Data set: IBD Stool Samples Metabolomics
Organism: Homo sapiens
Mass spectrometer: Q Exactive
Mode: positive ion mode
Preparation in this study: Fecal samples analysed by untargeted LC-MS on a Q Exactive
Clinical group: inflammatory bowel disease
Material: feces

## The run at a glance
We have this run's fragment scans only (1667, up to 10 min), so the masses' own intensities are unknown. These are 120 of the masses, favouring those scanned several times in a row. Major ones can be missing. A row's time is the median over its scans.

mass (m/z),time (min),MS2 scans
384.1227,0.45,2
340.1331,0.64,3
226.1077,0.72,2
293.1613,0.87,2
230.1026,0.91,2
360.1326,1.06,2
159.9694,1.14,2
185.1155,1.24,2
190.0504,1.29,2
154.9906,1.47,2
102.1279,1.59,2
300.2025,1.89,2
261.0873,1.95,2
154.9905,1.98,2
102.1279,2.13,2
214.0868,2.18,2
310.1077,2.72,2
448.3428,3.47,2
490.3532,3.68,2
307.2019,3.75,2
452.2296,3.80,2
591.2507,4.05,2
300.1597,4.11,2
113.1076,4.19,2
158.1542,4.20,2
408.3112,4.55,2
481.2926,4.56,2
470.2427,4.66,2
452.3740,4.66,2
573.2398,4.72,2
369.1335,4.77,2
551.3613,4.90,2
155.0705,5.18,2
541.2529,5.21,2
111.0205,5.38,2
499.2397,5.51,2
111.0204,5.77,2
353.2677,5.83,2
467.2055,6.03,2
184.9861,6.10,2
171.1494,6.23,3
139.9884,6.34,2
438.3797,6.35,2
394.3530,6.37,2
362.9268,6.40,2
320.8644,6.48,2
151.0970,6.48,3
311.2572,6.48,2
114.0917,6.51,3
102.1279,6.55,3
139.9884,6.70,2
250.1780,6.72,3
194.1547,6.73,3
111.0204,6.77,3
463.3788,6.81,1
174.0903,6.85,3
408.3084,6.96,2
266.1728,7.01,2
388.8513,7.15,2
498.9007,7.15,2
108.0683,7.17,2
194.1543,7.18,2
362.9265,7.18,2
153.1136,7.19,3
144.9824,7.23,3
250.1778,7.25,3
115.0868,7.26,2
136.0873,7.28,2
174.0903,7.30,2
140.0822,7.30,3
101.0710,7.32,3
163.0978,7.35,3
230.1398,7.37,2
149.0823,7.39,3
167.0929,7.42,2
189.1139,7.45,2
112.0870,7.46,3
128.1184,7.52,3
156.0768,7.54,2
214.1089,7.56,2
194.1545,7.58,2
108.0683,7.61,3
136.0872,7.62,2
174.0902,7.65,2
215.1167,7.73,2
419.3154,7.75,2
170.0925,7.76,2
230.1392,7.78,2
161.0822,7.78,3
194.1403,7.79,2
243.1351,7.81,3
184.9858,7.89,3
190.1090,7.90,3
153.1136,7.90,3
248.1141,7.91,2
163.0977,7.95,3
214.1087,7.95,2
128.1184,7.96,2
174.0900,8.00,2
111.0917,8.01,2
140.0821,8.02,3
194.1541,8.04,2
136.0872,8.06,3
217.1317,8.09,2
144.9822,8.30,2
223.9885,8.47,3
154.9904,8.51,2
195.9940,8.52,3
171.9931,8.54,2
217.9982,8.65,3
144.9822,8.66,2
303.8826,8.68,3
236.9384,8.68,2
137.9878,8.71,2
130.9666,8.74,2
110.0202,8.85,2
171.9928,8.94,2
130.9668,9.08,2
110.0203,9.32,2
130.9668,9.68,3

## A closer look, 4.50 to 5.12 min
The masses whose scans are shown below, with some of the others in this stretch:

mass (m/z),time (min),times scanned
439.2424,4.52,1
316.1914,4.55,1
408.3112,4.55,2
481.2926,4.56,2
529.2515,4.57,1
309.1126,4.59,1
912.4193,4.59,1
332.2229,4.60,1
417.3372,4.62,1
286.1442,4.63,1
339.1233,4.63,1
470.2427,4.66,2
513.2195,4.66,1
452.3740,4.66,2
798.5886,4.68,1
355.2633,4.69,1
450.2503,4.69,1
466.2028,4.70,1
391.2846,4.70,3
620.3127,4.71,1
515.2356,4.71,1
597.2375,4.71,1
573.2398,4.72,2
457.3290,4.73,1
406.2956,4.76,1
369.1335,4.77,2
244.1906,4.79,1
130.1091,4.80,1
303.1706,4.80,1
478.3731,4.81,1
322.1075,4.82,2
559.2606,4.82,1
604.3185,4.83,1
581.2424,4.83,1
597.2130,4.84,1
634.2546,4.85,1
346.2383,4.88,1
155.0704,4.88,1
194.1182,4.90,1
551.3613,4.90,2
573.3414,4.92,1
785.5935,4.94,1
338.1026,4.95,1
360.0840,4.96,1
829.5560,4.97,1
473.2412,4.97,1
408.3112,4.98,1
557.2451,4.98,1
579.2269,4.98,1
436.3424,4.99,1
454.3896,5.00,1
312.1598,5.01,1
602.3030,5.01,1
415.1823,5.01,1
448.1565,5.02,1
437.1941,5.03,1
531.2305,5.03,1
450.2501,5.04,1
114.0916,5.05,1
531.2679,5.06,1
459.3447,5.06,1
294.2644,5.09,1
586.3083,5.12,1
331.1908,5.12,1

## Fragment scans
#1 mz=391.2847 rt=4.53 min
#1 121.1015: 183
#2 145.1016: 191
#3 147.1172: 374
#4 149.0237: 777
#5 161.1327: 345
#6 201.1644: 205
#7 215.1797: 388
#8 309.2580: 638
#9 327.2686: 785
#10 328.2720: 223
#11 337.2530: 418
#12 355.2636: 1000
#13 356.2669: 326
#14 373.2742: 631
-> 12-Ketolithocholic acid, C24H38O4, [M+H]+, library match (level 2). SMILES CC(CCC(=O)O)C1CCC2C3CCC4CC(O)CCC4(C)C3CC(=O)C12C.
Fragment ions: 121.1015: C9H13+; 145.1016: C11H13+; 147.1172: C11H15+; 161.1327: C12H17+; 201.1644: C15H21+; 215.1797: C16H23+; 309.2580: C23H33+; 327.2686: C23H35O+ (loss of CH2O2 + H2O); 337.2530: C24H33O+ (loss of 3 H2O); 355.2636: C24H35O2+ (loss of 2 H2O); 373.2742: C24H37O3+ (loss of H2O)

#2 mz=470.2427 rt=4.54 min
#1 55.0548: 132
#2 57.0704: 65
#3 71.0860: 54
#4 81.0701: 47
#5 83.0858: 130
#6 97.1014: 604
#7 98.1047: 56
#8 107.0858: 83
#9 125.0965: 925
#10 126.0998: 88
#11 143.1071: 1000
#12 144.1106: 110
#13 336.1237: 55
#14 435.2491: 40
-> Likely formula C20H36O9S ([M+NH4]+, ion C20H40NO9S+). Likely class: Fatty Acyls.
Fragment ions: 55.0548: C4H7+; 57.0704: C4H9+; 71.0860: C5H11+; 81.0701: C6H9+; 83.0858: C6H11+; 97.1014: C7H13+; 107.0858: C8H11+; 125.0965: C8H13O+; 143.1071: C8H15O2+

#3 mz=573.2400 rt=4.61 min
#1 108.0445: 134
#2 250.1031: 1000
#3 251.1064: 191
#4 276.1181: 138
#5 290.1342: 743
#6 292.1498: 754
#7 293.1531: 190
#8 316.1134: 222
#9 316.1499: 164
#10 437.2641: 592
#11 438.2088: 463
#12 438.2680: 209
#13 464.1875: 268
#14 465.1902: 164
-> Likely formula C33H33FN2O6 ([M+H]+, ion C33H34FN2O6+).
Fragment ions: 108.0445: C6H6NO+; 250.1031: C17H13FN+; 276.1181: C19H15FN+; 290.1342: C20H17FN+; 292.1498: C20H19FN+; 316.1499: C22H19FN+; 437.2641: C32H34F+

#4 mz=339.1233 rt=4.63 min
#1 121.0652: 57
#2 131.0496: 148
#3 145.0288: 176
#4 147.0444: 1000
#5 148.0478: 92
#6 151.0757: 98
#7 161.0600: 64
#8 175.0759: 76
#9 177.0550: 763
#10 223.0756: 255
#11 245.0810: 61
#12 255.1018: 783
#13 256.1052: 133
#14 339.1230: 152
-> Putatively Demethoxycurcumin (C20H18O5, [M+H]+): COc1cc(C=CC(=O)CC(=O)C=Cc2ccc(O)cc2)ccc1O.
Fragment ions: 121.0652: C8H9O+ from *C=Cc1ccc(O)cc1; 131.0496: C9H7O+; 145.0288: C9H5O2+; 147.0444: C9H7O2+ coumaroyl acylium; 151.0757: C9H11O2+; 161.0600: C10H9O2+ from *CC(=O)C=Cc1ccc(O)cc1; 175.0759: C11H11O2+; 177.0550: C10H9O3+ feruloyl acylium; 223.0756: C15H11O2+; 245.0810: C14H13O4+ from *C=CC(=O)CC(=O)C=Cc1ccc(O)c(OC)c1; 255.1018: C16H15O3+ (loss of C4H4O2); 339.1230: precursor

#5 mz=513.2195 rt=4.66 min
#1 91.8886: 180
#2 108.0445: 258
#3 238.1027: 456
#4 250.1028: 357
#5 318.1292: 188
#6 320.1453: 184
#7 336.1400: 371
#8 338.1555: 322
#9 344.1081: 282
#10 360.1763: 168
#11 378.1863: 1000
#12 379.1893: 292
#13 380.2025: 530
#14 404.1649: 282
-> Low-mass fragments fit 108.0445 C6H6NO+.

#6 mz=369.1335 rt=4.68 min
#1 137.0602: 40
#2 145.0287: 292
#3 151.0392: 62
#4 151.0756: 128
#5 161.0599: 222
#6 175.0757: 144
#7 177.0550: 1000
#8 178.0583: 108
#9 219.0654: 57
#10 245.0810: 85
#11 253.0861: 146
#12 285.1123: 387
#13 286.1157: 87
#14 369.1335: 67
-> Level 2: curcumin | C21H20O6 | [M+H]+ | COc1cc(C=CC(=O)CC(=O)C=Cc2ccc(O)c(OC)c2)ccc1O The spectrum does not separate it from COc1cc(C=CC(=O)C=C(O)C=Cc2ccc(O)c(OC)c2)ccc1O.
Fragment ions: 137.0602: C8H9O2+; 145.0287: C9H5O2+; 151.0392: C8H7O3+; 151.0756: C9H11O2+; 161.0599: C10H9O2+; 175.0757: C11H11O2+; 177.0550: C10H9O3+; 219.0654: C12H11O4+; 245.0810: C14H13O4+; 253.0861: C16H13O3+; 285.1123: C17H17O4+ (loss of C4H4O2); 369.1335: precursor

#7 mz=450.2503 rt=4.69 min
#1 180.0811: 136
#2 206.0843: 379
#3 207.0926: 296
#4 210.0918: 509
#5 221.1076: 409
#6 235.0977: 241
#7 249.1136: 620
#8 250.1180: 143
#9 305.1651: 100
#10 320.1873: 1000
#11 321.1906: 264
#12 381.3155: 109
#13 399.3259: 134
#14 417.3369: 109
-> Best ion formula, uncertain: C25H32N5O3+.
Fragment ions: 180.0811: C13H10N+; 206.0843: C14H10N2+•; 207.0926: C14H11N2+; 210.0918: C14H12NO+; 221.1076: C15H13N2+; 235.0977: C14H11N4+; 249.1136: C15H13N4+; 305.1651: C20H21N2O+; 320.1873: C19H22N5+

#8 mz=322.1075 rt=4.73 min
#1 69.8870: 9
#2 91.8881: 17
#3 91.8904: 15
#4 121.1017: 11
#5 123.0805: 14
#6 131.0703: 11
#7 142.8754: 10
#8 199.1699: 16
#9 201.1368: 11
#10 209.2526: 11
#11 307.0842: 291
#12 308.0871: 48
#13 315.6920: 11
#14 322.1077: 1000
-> Ion formula C19H16NO4+; adduct and structure open.
Fragment ions: 307.0842: C18H13NO4+•; 322.1077: precursor
Candidates, with the chance of each: Cepharadione B, COc1cc2c3c(cc4ccccc4c3c1OC)N(C)C(=O)C2=O as [M+H]+: 17%; COc1cc2c(cc1O)-c1cc3ccc4c(c3c[n+]1CC2)OCO4 as [M]+: 6%; other: 77%

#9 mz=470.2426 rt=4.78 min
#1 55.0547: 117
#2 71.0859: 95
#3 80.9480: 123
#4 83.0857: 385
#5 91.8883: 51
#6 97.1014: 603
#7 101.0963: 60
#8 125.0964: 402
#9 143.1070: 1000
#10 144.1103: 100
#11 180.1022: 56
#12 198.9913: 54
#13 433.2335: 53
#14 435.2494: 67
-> Likely formula C20H36O9S ([M+NH4]+, ion C20H40NO9S+).
Fragment ions: 55.0547: C4H7+; 71.0859: C5H11+; 83.0857: C6H11+; 97.1014: C7H13+; 101.0963: C6H13O+; 125.0964: C8H13O+; 143.1070: C8H15O2+; 180.1022: C10H14NO2+; 198.9913: C4H7O7S+

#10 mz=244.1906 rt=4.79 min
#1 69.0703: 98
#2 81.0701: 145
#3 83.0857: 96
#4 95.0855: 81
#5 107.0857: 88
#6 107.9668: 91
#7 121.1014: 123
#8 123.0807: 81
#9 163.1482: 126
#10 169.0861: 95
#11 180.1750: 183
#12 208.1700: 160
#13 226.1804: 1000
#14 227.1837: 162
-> Likely formula C13H25NO3 ([M+H]+, ion C13H26NO3+).
Fragment ions: 69.0703: C5H9+; 81.0701: C6H9+; 83.0857: C6H11+; 95.0855: C7H11+; 107.0857: C8H11+; 121.1014: C9H13+; 123.0807: C8H11O+; 163.1482: C12H19+; 180.1750: C12H22N+ (loss of CH2O2 + H2O); 208.1700: C13H22NO+ (loss of 2 H2O); 226.1804: C13H24NO2+ (loss of H2O)
Candidates for C13H25NO3 [M+H]+, with the chance of each: 13-amino-13-oxotridecanoic acid, NC(=O)CCCCCCCCCCCC(=O)O (in silico): 21%; other: 79%

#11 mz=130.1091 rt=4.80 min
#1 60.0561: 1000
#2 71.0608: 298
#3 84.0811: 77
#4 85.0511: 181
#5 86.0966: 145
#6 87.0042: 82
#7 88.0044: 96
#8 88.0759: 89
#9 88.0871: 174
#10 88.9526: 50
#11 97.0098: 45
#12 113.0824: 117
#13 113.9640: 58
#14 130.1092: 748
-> Likely formula C4H11N5 ([M+H]+, ion C4H12N5+). Likely class: Organonitrogen compounds.
Fragment ions: 71.0608: C3H7N2+ (loss of CH5N3); 88.0871: C3H10N3+ (loss of CH2N2); 113.0824: C4H9N4+ (loss of NH3); 130.1092: precursor

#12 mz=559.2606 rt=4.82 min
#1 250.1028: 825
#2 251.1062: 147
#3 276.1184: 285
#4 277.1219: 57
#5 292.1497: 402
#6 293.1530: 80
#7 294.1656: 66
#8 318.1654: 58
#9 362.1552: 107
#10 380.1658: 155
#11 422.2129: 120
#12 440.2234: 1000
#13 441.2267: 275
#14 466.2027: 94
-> Likely formula C33H35FN2O5 ([M+H]+, ion C33H36FN2O5+).
Fragment ions: 250.1028: C17H13FN+; 276.1184: C19H15FN+; 292.1497: C20H19FN+; 294.1656: C20H21FN+; 318.1654: C22H21FN+

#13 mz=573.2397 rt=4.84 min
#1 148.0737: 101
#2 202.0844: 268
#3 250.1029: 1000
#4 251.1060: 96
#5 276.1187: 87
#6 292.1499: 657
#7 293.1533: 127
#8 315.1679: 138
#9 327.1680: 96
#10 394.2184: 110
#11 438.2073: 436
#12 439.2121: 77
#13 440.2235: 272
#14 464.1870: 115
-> Likely formula C33H33FN2O6 ([M+H]+, ion C33H34FN2O6+).
Fragment ions: 250.1029: C17H13FN+; 276.1187: C19H15FN+; 292.1499: C20H19FN+; 315.1679: C15H25NO6+•

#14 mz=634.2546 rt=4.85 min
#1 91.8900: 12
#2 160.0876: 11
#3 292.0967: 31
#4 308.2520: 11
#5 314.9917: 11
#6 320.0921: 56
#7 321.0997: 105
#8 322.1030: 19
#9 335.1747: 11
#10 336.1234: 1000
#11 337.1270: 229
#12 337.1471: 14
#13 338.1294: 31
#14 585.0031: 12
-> Best ion formula, uncertain: C37H36N3O7+.
Fragment ions: 320.0921: C19H14NO4+; 321.0997: C19H15NO4+•; 336.1234: C20H18NO4+

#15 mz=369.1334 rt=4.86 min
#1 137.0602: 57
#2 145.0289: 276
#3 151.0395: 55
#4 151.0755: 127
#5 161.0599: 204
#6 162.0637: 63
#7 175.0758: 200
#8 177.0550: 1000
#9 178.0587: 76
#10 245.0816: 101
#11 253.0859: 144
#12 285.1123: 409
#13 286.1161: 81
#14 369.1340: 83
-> Level 2: curcumin | C21H20O6 | [M+H]+ | COc1cc(C=CC(=O)CC(=O)C=Cc2ccc(O)c(OC)c2)ccc1O Ambiguous: COc1cc(C=CC(=O)C=C(O)C=Cc2ccc(O)c(OC)c2)ccc1O fits too.
Fragment ions: 137.0602: C8H9O2+; 145.0289: C9H5O2+; 151.0395: C8H7O3+; 151.0755: C9H11O2+; 161.0599: C10H9O2+; 175.0758: C11H11O2+; 177.0550: C10H9O3+; 245.0816: C14H13O4+; 253.0859: C16H13O3+; 285.1123: C17H17O4+ (loss of C4H4O2); 369.1340: precursor

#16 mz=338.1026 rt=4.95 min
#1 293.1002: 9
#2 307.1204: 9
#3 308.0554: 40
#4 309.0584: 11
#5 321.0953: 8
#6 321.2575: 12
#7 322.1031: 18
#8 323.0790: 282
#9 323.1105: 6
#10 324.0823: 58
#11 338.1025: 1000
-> Candidate ion formulas, none certain: C19H16NO5+ 0.70.

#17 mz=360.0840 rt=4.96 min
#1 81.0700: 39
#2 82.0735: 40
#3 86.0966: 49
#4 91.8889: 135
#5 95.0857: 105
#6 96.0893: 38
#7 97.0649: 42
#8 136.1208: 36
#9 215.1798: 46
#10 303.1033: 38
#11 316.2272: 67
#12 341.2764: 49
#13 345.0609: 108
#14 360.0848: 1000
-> Low-mass fragments fit 97.0649 C6H9O+, 95.0857 C7H11+, 86.0966 C5H12N+, 81.0700 C6H9+. Commonly read as 86.0966 (leucine or isoleucine immonium), though other structures fit.

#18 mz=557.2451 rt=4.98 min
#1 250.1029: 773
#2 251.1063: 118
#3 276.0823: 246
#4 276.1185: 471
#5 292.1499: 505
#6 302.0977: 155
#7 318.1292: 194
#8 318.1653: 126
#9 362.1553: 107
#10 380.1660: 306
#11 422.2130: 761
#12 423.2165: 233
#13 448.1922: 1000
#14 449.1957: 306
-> [M+H]+ of C33H33FN2O5; a weak lead is O-Hydroxyatorvastatin lactone, CC(C)c1c(C(=O)Nc2ccccc2O)c(-c2ccccc2)c(-c2ccc(F)cc2)n1CCC1CC(O)CC(=O)O1 or something close to it. Likely class: Pyrroles.
Fragment ions: 250.1029: C17H13FN+; 276.1185: C19H15FN+; 292.1499: C20H19FN+; 318.1653: C22H21FN+
Candidates for C33H33FN2O5 [M+H]+, with the chance of each: O-Hydroxyatorvastatin lactone, CC(C)c1c(C(=O)Nc2ccccc2O)c(-c2ccccc2)c(-c2ccc(F)cc2)n1CCC1CC(O)CC(=O)O1: 15%; P-Hydroxyatorvastatin lactone, CC(C)c1c(C(=O)Nc2ccc(O)cc2)c(-c2ccccc2)c(-c2ccc(F)cc2)n1CCC1CC(O)CC(=O)O1: 9%; other: 76%

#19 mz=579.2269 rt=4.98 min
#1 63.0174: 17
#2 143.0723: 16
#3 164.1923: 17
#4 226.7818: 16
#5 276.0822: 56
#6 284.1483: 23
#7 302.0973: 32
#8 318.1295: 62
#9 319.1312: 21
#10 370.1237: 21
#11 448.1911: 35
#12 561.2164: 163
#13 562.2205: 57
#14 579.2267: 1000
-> Appears at about the same time as scan 18, and together they fit one molecule, C33H33FN2O5, as [M+H]+ there and [M+Na]+ here. The ion is then C33H33FN2NaO5+.
Fragment ions: 284.1483: C12H23NNaO5+; 370.1237: C24H17FNO2+; 561.2164: C33H31FN2NaO4+ (loss of H2O); 579.2267: precursor

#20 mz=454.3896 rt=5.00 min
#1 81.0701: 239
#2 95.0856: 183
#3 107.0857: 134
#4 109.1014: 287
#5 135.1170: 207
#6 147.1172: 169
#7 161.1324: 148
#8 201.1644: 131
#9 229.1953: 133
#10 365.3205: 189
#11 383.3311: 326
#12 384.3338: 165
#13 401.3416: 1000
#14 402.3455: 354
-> Likely formula C27H48O4 ([M+NH4]+, ion C27H52NO4+).
Fragment ions: 81.0701: C6H9+; 95.0856: C7H11+; 107.0857: C8H11+; 109.1014: C8H13+; 135.1170: C10H15+; 147.1172: C11H15+; 161.1324: C12H17+; 201.1644: C15H21+; 229.1953: C17H25+; 365.3205: C27H41+; 383.3311: C27H43O+; 401.3416: C27H45O2+ (loss of 2 H2O + NH3)

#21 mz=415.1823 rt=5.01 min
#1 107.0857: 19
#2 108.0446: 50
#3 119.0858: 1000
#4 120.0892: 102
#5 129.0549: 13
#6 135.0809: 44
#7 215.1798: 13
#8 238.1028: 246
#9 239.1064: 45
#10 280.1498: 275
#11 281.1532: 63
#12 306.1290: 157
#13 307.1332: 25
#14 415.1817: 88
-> Likely formula C26H23FN2O2 ([M+H]+, ion C26H24FN2O2+).
Fragment ions: 108.0446: C6H6NO+; 119.0858: C9H11+; 238.1028: C16H13FN+; 280.1498: C19H19FN+; 415.1817: precursor

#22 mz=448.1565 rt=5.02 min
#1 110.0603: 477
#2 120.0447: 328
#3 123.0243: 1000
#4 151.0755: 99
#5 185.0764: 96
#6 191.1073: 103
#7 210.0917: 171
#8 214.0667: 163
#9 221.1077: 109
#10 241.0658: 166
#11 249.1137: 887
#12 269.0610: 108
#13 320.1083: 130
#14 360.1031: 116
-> Best ion formula, uncertain: C26H23FNO5+. This scan alone may not settle the call.
Fragment ions: 110.0603: C6H8NO+; 120.0447: C7H6NO+; 123.0243: C7H4FO+; 151.0755: C9H11O2+; 185.0764: C13H10F+; 210.0917: C14H12NO+; 214.0667: C13H9FNO+

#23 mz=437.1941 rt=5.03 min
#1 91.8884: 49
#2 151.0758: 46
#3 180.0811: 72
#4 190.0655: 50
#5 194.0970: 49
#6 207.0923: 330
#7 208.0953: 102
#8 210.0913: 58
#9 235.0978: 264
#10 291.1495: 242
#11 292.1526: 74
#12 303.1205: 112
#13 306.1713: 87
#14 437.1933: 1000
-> Best ion formula, uncertain: C24H30NaO6+. This scan alone may not settle the call.

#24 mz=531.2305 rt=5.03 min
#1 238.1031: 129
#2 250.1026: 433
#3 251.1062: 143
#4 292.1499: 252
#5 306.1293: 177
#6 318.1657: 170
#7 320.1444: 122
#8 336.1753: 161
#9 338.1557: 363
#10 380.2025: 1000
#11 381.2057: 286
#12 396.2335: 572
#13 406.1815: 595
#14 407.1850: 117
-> Not annotated.

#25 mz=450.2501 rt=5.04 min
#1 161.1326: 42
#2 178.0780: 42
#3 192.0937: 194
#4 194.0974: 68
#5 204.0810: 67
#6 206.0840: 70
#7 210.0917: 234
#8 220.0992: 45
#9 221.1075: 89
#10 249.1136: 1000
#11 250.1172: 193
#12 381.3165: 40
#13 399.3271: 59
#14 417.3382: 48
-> Best ion formula, uncertain: C25H32N5O3+.
Fragment ions: 161.1326: C12H17+; 192.0937: C15H12+•; 194.0974: C14H12N+; 204.0810: C15H10N+; 210.0917: C14H12NO+; 221.1075: C15H13N2+; 249.1136: C15H13N4+
Candidates for C25H31N5O3 [M+H]+, with the chance of each: CCCCC(=O)N(C(C)c1ccc(-c2ccccc2-c2nn[nH]n2)cc1)C(C(=O)O)C(C)C: 14%; CCCCC(=O)N(Cc1ccc(-c2ccccc2-c2nnn(C)n2)cc1)C(C(=O)O)C(C)C: 7%; CCCCC(=O)N(Cc1ccc(-c2ccccc2-c2nn[nH]n2)cc1)C(C(=O)OC)C(C)C: 7%; CCCC(=O)N(Cc1ccc(-c2ccccc2-c2nnn(C)n2)cc1)C(C(=O)OC)C(C)C: 4%; C=C1N=NNN1c1ccccc1-c1ccc(CN(C(=O)CCCC)C(C(=O)O)C(C)C)cc1: 4%; other: 64%

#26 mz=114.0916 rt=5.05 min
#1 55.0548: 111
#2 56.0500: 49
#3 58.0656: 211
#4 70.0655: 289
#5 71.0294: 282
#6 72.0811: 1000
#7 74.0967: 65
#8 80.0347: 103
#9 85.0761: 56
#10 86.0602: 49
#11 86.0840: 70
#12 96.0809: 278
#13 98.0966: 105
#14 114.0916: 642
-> Likely formula C6H11NO ([M+H]+, ion C6H12NO+).
Fragment ions: 55.0548: C4H7+ (loss of C2H5NO); 56.0500: C3H6N+ (loss of C3H6O); 58.0656: C3H8N+ (loss of C3H4O); 70.0655: C4H8N+ (loss of C2H4O); 72.0811: C4H10N+ (loss of C2H2O); 86.0602: C4H8NO+ (loss of C2H4); 96.0809: C6H10N+ (loss of H2O); 114.0916: precursor
Candidates for C6H11NO [M+H]+, with the chance of each: 3-iminohexan-2-one, CCCC(=N)C(C)=O: 8%; 2-Acetylpyrrolidine, CC(=O)C1CCCN1: 5%; 5-iminohexan-2-one, CC(=N)CCC(C)=O: 3%; other: 84%

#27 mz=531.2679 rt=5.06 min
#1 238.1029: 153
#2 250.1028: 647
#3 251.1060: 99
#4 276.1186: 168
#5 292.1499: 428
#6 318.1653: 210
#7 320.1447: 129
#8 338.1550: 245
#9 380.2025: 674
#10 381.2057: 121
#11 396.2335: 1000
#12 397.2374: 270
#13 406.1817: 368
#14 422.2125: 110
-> Likely formula C32H35FN2O4 ([M+H]+, ion C32H36FN2O4+).
Fragment ions: 238.1029: C16H13FN+; 250.1028: C17H13FN+; 276.1186: C19H15FN+; 292.1499: C20H19FN+; 318.1653: C22H21FN+; 406.1817: C25H25FNO3+
Candidates for C32H35FN2O4 [M+H]+, with the chance of each: CC(O)CC(O)CCn1c(-c2ccc(F)cc2)c(-c2ccccc2)c(C(=O)Nc2ccc(O)cc2)c1C(C)C (in silico): 13%; CC(O)CC(O)CCn1c(-c2ccc(F)cc2)c(-c2ccccc2)c(C(=O)Nc2ccccc2O)c1C(C)C (in silico): 7%; other: 80%

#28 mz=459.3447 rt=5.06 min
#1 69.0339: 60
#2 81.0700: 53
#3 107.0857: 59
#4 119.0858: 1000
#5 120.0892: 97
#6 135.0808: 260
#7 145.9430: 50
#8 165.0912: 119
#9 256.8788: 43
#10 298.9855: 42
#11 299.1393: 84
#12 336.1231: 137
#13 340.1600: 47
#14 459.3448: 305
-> Appears at about the same time as scan 20, and together they fit one molecule, C27H48O4, as [M+NH4]+ there and [M+Na]+ here. That would make the ion C27H48NaO4+.
Fragment ions: 69.0339: C4H5O+; 81.0700: C6H9+; 107.0857: C8H11+; 119.0858: C9H11+; 135.0808: C9H11O+; 165.0912: C10H13O2+; 459.3448: precursor

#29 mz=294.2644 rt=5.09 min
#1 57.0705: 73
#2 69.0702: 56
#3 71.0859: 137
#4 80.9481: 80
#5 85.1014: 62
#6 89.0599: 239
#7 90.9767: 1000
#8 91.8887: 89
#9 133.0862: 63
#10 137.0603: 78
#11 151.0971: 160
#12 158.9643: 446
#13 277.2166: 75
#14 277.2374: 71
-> Likely formula C15H32O4 ([M+NH4]+, ion C15H36NO4+). Much of the strong signal is not assigned to this ion.

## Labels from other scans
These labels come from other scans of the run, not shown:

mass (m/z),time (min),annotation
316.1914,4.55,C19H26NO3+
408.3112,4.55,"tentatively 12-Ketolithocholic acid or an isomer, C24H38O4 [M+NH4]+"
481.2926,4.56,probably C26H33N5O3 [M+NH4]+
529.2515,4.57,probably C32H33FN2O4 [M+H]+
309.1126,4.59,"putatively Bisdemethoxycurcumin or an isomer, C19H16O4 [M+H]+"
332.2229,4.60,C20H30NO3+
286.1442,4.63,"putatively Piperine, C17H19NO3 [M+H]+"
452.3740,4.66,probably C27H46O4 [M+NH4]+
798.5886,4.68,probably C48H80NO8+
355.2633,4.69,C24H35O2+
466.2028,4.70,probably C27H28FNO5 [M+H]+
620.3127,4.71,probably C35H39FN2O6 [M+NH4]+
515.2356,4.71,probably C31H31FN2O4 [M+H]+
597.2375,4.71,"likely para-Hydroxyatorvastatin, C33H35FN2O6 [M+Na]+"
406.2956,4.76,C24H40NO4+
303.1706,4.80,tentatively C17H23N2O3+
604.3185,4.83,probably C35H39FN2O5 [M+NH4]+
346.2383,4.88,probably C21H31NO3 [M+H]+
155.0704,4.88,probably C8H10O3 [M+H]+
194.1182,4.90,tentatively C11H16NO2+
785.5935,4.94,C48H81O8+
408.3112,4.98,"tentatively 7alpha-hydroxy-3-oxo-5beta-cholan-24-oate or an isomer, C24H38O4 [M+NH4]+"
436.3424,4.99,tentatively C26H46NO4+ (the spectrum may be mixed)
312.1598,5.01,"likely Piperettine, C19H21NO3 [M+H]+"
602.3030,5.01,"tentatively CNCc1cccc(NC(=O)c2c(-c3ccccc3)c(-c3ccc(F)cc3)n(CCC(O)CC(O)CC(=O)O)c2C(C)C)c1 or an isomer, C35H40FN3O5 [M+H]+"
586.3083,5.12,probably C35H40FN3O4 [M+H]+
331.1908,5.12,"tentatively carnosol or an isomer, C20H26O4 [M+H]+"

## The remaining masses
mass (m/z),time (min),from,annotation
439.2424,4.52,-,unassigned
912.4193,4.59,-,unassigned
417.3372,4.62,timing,probably [M+H-H2O]+ of the molecule that gives 452.3740 (C27H46O4)
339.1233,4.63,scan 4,"putatively Demethoxycurcumin, C20H18O5 [M+H]+"
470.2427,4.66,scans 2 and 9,probably C20H36O9S [M+NH4]+
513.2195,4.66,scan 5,unassigned
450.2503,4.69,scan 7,tentatively C25H32N5O3+
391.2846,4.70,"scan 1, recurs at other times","putatively 12-Ketolithocholic acid, C24H38O4 [M+H]+ (perhaps background, or a peak's tail)"
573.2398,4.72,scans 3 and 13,probably C33H33FN2O6 [M+H]+
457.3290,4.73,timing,probably [M+Na]+ of the molecule that gives 452.3740 (C27H46O4)
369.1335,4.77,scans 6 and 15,"putatively curcumin or an isomer, C21H20O6 [M+H]+"
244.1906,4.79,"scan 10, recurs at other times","probably C13H25NO3 [M+H]+ (perhaps background, or a peak's tail)"
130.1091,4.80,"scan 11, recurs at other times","probably C4H11N5 [M+H]+ (perhaps background, or a peak's tail)"
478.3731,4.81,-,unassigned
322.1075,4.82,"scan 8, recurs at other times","C19H16NO4+ (perhaps background, or a peak's tail)"
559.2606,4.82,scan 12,probably C33H35FN2O5 [M+H]+
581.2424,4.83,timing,probably [M+Na]+ of the molecule that gives 559.2606 (C33H35FN2O5)
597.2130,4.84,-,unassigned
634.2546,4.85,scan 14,tentatively C37H36N3O7+
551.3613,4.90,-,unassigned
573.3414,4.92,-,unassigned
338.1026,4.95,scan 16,unassigned
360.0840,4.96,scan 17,unassigned
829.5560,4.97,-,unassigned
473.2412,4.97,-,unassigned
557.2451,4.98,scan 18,"tentatively O-Hydroxyatorvastatin lactone or an isomer, C33H33FN2O5 [M+H]+"
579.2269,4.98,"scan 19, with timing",probably [M+Na]+ of the molecule that gives 557.2451 (tentatively O-Hydroxyatorvastatin lactone or an isomer)
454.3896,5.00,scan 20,probably C27H48O4 [M+NH4]+
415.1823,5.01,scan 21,probably C26H23FN2O2 [M+H]+
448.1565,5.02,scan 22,tentatively C26H23FNO5+
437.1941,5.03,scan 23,tentatively C24H30NaO6+
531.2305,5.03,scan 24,unassigned
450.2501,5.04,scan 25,tentatively C25H32N5O3+
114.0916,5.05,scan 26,probably C6H11NO [M+H]+
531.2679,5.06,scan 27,probably C32H35FN2O4 [M+H]+
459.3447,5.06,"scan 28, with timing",probably [M+Na]+ of the molecule that gives 454.3896 (C27H48O4)
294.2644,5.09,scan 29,probably C15H32O4 [M+NH4]+ (the spectrum may be mixed)

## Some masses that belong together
- At 4.66 min, 3 masses probably come from one molecule, C27H46O4: 452.3740 [M+NH4]+, 457.3290 [M+Na]+ and 417.3372 [M+H-H2O]+.
- At 4.82 min, 2 masses probably come from one molecule, C33H35FN2O5: 559.2606 [M+H]+ and 581.2424 [M+Na]+.
- At 4.98 min, 2 masses probably come from one molecule, tentatively O-Hydroxyatorvastatin lactone or an isomer (C33H33FN2O5): 557.2451 [M+H]+ and 579.2269 [M+Na]+.
- At 5.00 min, 2 masses probably come from one molecule, C27H48O4: 454.3896 [M+NH4]+ and 459.3447 [M+Na]+.